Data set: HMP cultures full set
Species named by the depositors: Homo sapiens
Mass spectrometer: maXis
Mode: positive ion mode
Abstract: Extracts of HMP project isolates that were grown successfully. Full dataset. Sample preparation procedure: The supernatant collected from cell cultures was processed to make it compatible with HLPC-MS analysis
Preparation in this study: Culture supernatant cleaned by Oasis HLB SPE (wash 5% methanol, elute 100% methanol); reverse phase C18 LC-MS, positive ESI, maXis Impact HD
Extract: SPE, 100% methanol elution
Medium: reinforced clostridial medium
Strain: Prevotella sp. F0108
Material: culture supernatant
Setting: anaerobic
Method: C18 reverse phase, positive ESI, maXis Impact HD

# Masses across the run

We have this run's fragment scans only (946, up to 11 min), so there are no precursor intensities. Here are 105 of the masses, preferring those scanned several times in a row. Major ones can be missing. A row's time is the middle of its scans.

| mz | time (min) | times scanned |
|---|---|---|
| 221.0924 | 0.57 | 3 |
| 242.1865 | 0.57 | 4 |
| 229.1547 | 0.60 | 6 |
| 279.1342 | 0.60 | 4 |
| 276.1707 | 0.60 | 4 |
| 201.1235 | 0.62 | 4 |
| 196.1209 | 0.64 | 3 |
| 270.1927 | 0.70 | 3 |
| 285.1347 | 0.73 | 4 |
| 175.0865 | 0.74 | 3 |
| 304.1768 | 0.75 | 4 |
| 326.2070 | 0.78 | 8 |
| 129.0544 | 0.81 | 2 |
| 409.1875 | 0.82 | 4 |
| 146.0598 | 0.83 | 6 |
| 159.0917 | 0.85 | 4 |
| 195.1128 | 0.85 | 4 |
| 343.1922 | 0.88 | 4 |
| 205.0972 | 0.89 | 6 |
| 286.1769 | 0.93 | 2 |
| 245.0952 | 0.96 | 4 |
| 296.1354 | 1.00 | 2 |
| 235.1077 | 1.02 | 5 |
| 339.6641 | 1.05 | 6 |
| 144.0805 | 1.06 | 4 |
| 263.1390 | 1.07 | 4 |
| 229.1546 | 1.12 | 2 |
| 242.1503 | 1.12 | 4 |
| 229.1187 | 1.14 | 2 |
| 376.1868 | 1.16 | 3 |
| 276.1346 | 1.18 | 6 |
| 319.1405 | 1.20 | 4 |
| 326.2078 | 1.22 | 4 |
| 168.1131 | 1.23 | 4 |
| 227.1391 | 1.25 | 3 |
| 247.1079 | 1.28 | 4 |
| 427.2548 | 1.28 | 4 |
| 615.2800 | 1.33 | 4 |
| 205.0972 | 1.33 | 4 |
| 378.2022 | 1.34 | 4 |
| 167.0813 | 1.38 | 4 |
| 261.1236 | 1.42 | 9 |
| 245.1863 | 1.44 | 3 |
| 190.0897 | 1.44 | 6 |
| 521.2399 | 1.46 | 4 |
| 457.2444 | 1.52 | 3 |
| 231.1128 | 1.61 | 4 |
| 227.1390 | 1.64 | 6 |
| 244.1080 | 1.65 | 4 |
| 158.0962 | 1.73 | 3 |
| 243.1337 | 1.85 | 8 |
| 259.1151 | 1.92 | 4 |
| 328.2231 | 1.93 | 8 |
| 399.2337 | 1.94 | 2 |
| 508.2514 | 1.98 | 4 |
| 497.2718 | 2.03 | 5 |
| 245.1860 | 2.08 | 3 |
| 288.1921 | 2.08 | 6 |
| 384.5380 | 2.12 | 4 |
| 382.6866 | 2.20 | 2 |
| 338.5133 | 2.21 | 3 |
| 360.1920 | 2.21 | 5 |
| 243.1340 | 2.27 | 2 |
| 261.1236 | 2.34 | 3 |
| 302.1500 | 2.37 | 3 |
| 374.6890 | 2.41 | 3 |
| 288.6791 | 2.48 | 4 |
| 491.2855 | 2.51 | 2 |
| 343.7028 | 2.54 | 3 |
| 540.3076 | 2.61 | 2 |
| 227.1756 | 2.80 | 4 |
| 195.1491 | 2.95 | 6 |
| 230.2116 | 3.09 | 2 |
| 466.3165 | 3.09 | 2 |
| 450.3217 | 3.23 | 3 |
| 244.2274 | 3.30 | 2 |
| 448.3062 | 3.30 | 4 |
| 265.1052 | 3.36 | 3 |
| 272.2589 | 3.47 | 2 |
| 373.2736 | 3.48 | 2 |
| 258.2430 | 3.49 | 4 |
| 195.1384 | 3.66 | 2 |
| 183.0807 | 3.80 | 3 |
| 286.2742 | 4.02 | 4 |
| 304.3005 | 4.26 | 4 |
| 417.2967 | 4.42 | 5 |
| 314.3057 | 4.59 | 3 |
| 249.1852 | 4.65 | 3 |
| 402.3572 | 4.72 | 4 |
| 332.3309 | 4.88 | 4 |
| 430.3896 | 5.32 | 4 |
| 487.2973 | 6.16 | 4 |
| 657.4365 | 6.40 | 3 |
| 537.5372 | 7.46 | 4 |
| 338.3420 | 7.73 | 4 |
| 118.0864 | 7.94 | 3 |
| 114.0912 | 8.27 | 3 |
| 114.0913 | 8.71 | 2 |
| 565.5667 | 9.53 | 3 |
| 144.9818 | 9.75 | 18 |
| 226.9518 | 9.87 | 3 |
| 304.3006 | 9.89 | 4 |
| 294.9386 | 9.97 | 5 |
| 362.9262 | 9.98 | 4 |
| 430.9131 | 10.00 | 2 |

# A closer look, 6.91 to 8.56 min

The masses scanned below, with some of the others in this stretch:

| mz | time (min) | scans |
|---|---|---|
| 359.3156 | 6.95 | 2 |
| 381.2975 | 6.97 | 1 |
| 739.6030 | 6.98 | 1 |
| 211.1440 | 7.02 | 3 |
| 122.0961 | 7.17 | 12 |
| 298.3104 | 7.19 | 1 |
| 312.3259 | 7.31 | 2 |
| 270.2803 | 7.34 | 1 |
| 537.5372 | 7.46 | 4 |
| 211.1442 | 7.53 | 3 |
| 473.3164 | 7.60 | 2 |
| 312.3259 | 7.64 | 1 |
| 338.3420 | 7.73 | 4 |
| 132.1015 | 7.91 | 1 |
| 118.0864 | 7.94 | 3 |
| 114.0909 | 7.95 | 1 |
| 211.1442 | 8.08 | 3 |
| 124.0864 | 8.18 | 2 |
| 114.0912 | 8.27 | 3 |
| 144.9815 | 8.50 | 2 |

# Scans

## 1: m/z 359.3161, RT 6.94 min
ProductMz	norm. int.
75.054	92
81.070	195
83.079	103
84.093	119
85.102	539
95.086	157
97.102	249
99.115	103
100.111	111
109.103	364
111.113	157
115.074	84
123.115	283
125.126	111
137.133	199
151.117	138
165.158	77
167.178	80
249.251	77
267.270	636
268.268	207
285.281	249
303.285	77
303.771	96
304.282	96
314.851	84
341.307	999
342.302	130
Likely the lipid MG 18:0 (C21H42O4, [M+H]+).
Annotated peaks:
- 81.070 C6H9+
- 85.102 C6H13+
- 95.086 C7H11+
- 97.102 C7H13+
- 115.074 C6H11O2+
- 137.133 C10H17+
- 267.270 C18H35O+
- 285.281 C18H37O2+
- 341.307 C21H41O3+

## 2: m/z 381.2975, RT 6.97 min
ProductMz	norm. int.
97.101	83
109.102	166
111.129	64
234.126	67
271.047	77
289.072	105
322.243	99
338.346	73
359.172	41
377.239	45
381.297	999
Comes out with scan 1, and the two masses fit one molecule, C21H42O4, as [M+H]+ there and [M+Na]+ here. That would make the ion C21H42NaO4+.

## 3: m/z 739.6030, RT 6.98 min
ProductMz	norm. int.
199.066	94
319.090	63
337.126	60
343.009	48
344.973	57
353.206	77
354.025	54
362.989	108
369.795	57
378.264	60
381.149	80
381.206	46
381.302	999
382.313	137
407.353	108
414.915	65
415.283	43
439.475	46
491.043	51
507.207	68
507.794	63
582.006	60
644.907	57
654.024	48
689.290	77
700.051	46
Appears at about the same time as scan 1, and together they fit one molecule, C21H42O4, as [M+H]+ there and [2M+Na]+ here. Likely the lipid MG 18:0 (C21H42O4, [2M+Na]+). Another ion of the same compound would help confirm this.
Annotated peaks:
- 381.302 C23H41O4+
- 407.353 C24H48NaO3+

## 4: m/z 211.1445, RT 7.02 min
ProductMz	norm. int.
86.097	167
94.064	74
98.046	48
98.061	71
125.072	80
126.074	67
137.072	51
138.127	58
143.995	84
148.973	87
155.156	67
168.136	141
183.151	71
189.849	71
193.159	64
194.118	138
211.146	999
Likely formula C11H18N2O2 ([M+H]+, ion C11H19N2O2+).
Annotated peaks:
- 86.097 C5H12N+
- 94.064 C6H8N+
- 98.061 C5H8NO+
- 125.072 C6H9N2O+
- 137.072 C7H9N2O+
- 138.127 C9H16N+
- 183.151 C10H19N2O+
- 194.118 C11H16NO2+
- 211.146 precursor
Structure candidates for C11H18N2O2 [M+H]+, most likely first:
- 0.14 Cyclo(proline-leucine), CC(C)CC1NC(=O)C2CCCN2C1=O
- 0.07 CCCCC1NC(=O)C2CCCN2C1=O
- 0.79 not listed

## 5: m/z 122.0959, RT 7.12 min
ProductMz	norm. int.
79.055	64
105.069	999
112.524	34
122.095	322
Ion formula C8H12N+; adduct and structure open. Class: Benzene and substituted derivatives.
Annotated peaks:
- 79.055 C6H7+
- 105.069 C8H9+
- 122.095 precursor

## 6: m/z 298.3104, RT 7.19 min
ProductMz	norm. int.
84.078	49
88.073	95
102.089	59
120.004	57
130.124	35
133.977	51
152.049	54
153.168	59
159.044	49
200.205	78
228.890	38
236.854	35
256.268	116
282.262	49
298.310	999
Ion formula probably C19H40NO+.

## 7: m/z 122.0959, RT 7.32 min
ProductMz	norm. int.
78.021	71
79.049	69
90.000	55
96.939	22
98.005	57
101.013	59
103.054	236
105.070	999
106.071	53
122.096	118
Ion formula C8H12N+; adduct and structure open. Class: Benzene and substituted derivatives. A better scan would help confirm this.
Annotated peaks:
- 105.070 C8H9+
- 122.096 precursor

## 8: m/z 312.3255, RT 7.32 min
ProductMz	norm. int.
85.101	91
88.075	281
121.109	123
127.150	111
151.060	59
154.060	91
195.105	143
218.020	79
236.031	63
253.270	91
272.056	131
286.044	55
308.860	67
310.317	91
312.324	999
Ion formula probably C20H42NO+.

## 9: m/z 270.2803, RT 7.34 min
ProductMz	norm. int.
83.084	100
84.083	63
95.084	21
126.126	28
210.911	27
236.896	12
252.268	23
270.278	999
Likely formula C17H35NO ([M+H]+, ion C17H36NO+).
Annotated peaks:
- 83.084 C6H11+
- 95.084 C7H11+
- 252.268 C17H34N+
- 270.278 precursor

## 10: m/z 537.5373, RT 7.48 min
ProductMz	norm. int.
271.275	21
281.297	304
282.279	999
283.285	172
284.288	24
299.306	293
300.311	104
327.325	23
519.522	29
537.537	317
[M+H]+ of C34H68N2O2; a weak lead is N-[2-(hexadecanoylamino)ethyl]hexadecanamide, CCCCCCCCCCCCCCCC(=O)NCCNC(=O)CCCCCCCCCCCCCCC or something close to it.
Annotated peaks:
- 281.297 C18H37N2+
- 282.279 C18H36NO+
- 299.306 C18H39N2O+
- 537.537 precursor

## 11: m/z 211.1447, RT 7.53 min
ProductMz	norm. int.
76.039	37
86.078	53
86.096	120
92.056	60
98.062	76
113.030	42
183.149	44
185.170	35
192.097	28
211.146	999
Likely formula C11H18N2O2 ([M+H]+, ion C11H19N2O2+).

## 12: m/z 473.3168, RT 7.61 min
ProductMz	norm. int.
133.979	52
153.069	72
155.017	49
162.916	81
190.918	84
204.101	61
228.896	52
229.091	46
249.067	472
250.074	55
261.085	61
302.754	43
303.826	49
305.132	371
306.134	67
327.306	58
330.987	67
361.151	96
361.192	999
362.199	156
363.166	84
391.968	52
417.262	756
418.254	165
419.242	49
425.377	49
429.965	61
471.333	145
Likely formula C29H45O3P ([M+H]+, ion C29H46O3P+). Class: Benzene and substituted derivatives.
Annotated peaks:
- 153.069 C12H9+
- 249.067 C13H14O3P+
- 305.132 C17H22O3P+
- 327.306 C24H39+
- 361.192 C21H30O3P+
- 362.199 C21H31O3P+•
Structure candidates for C29H45O3P [M+H]+, most likely first:
- 0.25 CC(C)(C)c1ccc(OP(C)(=O)Oc2ccc(C(C)(C)C)cc2C(C)(C)C)c(C(C)(C)C)c1
- 0.14 bis(2,4-ditert-butylphenyl) methyl phosphite, COP(Oc1ccc(C(C)(C)C)cc1C(C)(C)C)Oc1ccc(C(C)(C)C)cc1C(C)(C)C
- 0.11 Cc1cc(C(C)(C)C)c(OP(O)Oc2ccc(C(C)(C)C)cc2C(C)(C)C)c(C(C)(C)C)c1
- 0.50 not listed

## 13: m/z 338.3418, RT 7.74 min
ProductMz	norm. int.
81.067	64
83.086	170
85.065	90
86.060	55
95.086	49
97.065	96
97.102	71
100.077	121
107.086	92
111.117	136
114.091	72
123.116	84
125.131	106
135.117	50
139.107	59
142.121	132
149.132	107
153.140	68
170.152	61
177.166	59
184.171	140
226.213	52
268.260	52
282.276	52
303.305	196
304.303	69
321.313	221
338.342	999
A weak lead: FA 22:1 amide, C22H43NO, [M+H]+.
Annotated peaks:
- 83.086 C6H11+
- 85.065 C5H9O+
- 86.060 C4H8NO+
- 95.086 C7H11+
- 97.065 C6H9O+
- 97.102 C7H13+
- 100.077 C5H10NO+
- 107.086 C8H11+
- 111.117 C8H15+
- 114.091 C6H12NO+
- 123.116 C9H15+
- 135.117 C10H15+
- 149.132 C11H17+
- 303.305 C22H39+
- 321.313 C22H41O+
- 338.342 precursor

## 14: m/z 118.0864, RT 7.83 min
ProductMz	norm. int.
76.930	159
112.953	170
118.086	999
Ion formula probably C5H12NO2+.

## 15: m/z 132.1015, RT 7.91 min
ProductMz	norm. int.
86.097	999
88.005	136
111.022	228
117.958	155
Likely formula C6H13NO2 ([M+H]+, ion C6H14NO2+). Class: Carboxylic acids and derivatives.
Annotated peaks:
- 86.097 C5H12N+

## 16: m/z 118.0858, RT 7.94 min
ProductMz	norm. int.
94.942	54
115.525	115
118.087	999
Ion formula probably C5H12NO2+. A better scan would help confirm this.

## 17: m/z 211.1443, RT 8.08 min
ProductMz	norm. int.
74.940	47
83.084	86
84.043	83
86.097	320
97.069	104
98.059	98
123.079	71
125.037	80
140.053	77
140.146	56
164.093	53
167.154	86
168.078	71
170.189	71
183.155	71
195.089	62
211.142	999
Precursor loses CO2 to 167.154. Low-mass fragments fit 86.097 C5H12N+. No formula scored well. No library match.

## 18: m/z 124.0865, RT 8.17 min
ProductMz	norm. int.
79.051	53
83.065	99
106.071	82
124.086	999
Ion formula probably C6H10N3+.

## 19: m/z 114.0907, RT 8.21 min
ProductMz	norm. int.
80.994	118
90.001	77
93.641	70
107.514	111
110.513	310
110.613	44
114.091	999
Ion formula C6H12NO+; adduct and structure open. A better scan would help confirm this.

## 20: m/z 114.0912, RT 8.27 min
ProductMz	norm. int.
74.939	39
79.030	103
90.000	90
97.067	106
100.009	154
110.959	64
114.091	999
Ion formula probably C6H12NO+.

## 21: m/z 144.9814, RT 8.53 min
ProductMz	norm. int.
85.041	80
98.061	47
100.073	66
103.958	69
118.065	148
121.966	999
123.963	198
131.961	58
Reads as inorganic or metal-containing ion.

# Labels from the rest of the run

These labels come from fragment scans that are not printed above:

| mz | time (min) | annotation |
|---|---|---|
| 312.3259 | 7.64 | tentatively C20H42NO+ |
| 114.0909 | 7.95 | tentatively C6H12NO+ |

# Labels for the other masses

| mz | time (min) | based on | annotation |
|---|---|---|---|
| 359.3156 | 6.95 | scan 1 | likely MG 18:0, C21H42O4 [M+H]+ |
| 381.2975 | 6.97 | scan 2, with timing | probably [M+Na]+ of the molecule that gives 359.3156 (likely MG 18:0) |
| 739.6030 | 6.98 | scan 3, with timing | probably [2M+Na]+ of the molecule that gives 359.3156 (likely MG 18:0) |
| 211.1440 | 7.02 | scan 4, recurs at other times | probably C11H18N2O2 [M+H]+ (perhaps background, or a peak's tail) |
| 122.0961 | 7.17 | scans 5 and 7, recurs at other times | C8H12N+ (perhaps background, or a peak's tail) |
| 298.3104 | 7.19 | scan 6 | tentatively C19H40NO+ |
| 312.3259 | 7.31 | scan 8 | tentatively C20H42NO+ |
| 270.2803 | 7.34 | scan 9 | probably C17H35NO [M+H]+ |
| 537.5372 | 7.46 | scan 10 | tentatively N-[2-(hexadecanoylamino)ethyl]hexadecanamide or an isomer, C34H68N2O2 [M+H]+, usually a lab contaminant |
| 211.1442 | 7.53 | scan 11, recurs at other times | probably C11H18N2O2 [M+H]+ (perhaps background, or a peak's tail) |
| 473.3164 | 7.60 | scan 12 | probably C29H45O3P [M+H]+ |
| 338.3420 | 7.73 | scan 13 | tentatively FA 22:1 amide, C22H43NO [M+H]+, usually a lab contaminant |
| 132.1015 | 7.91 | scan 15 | probably C6H13NO2 [M+H]+ |
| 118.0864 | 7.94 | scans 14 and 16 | tentatively C5H12NO2+ |
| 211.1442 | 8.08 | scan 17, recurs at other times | unassigned (perhaps background, or a peak's tail) |
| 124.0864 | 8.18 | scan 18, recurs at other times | tentatively C6H10N3+ (perhaps background, or a peak's tail) |
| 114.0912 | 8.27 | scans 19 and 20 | probably C6H12NO+ |
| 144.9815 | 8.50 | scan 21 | probably an inorganic or metal-containing ion |

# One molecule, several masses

- At 6.95 min, 3 masses probably come from one molecule, likely MG 18:0 (C21H42O4): 359.3156 [M+H]+, 381.2975 [M+Na]+ and 739.6030 [2M+Na]+.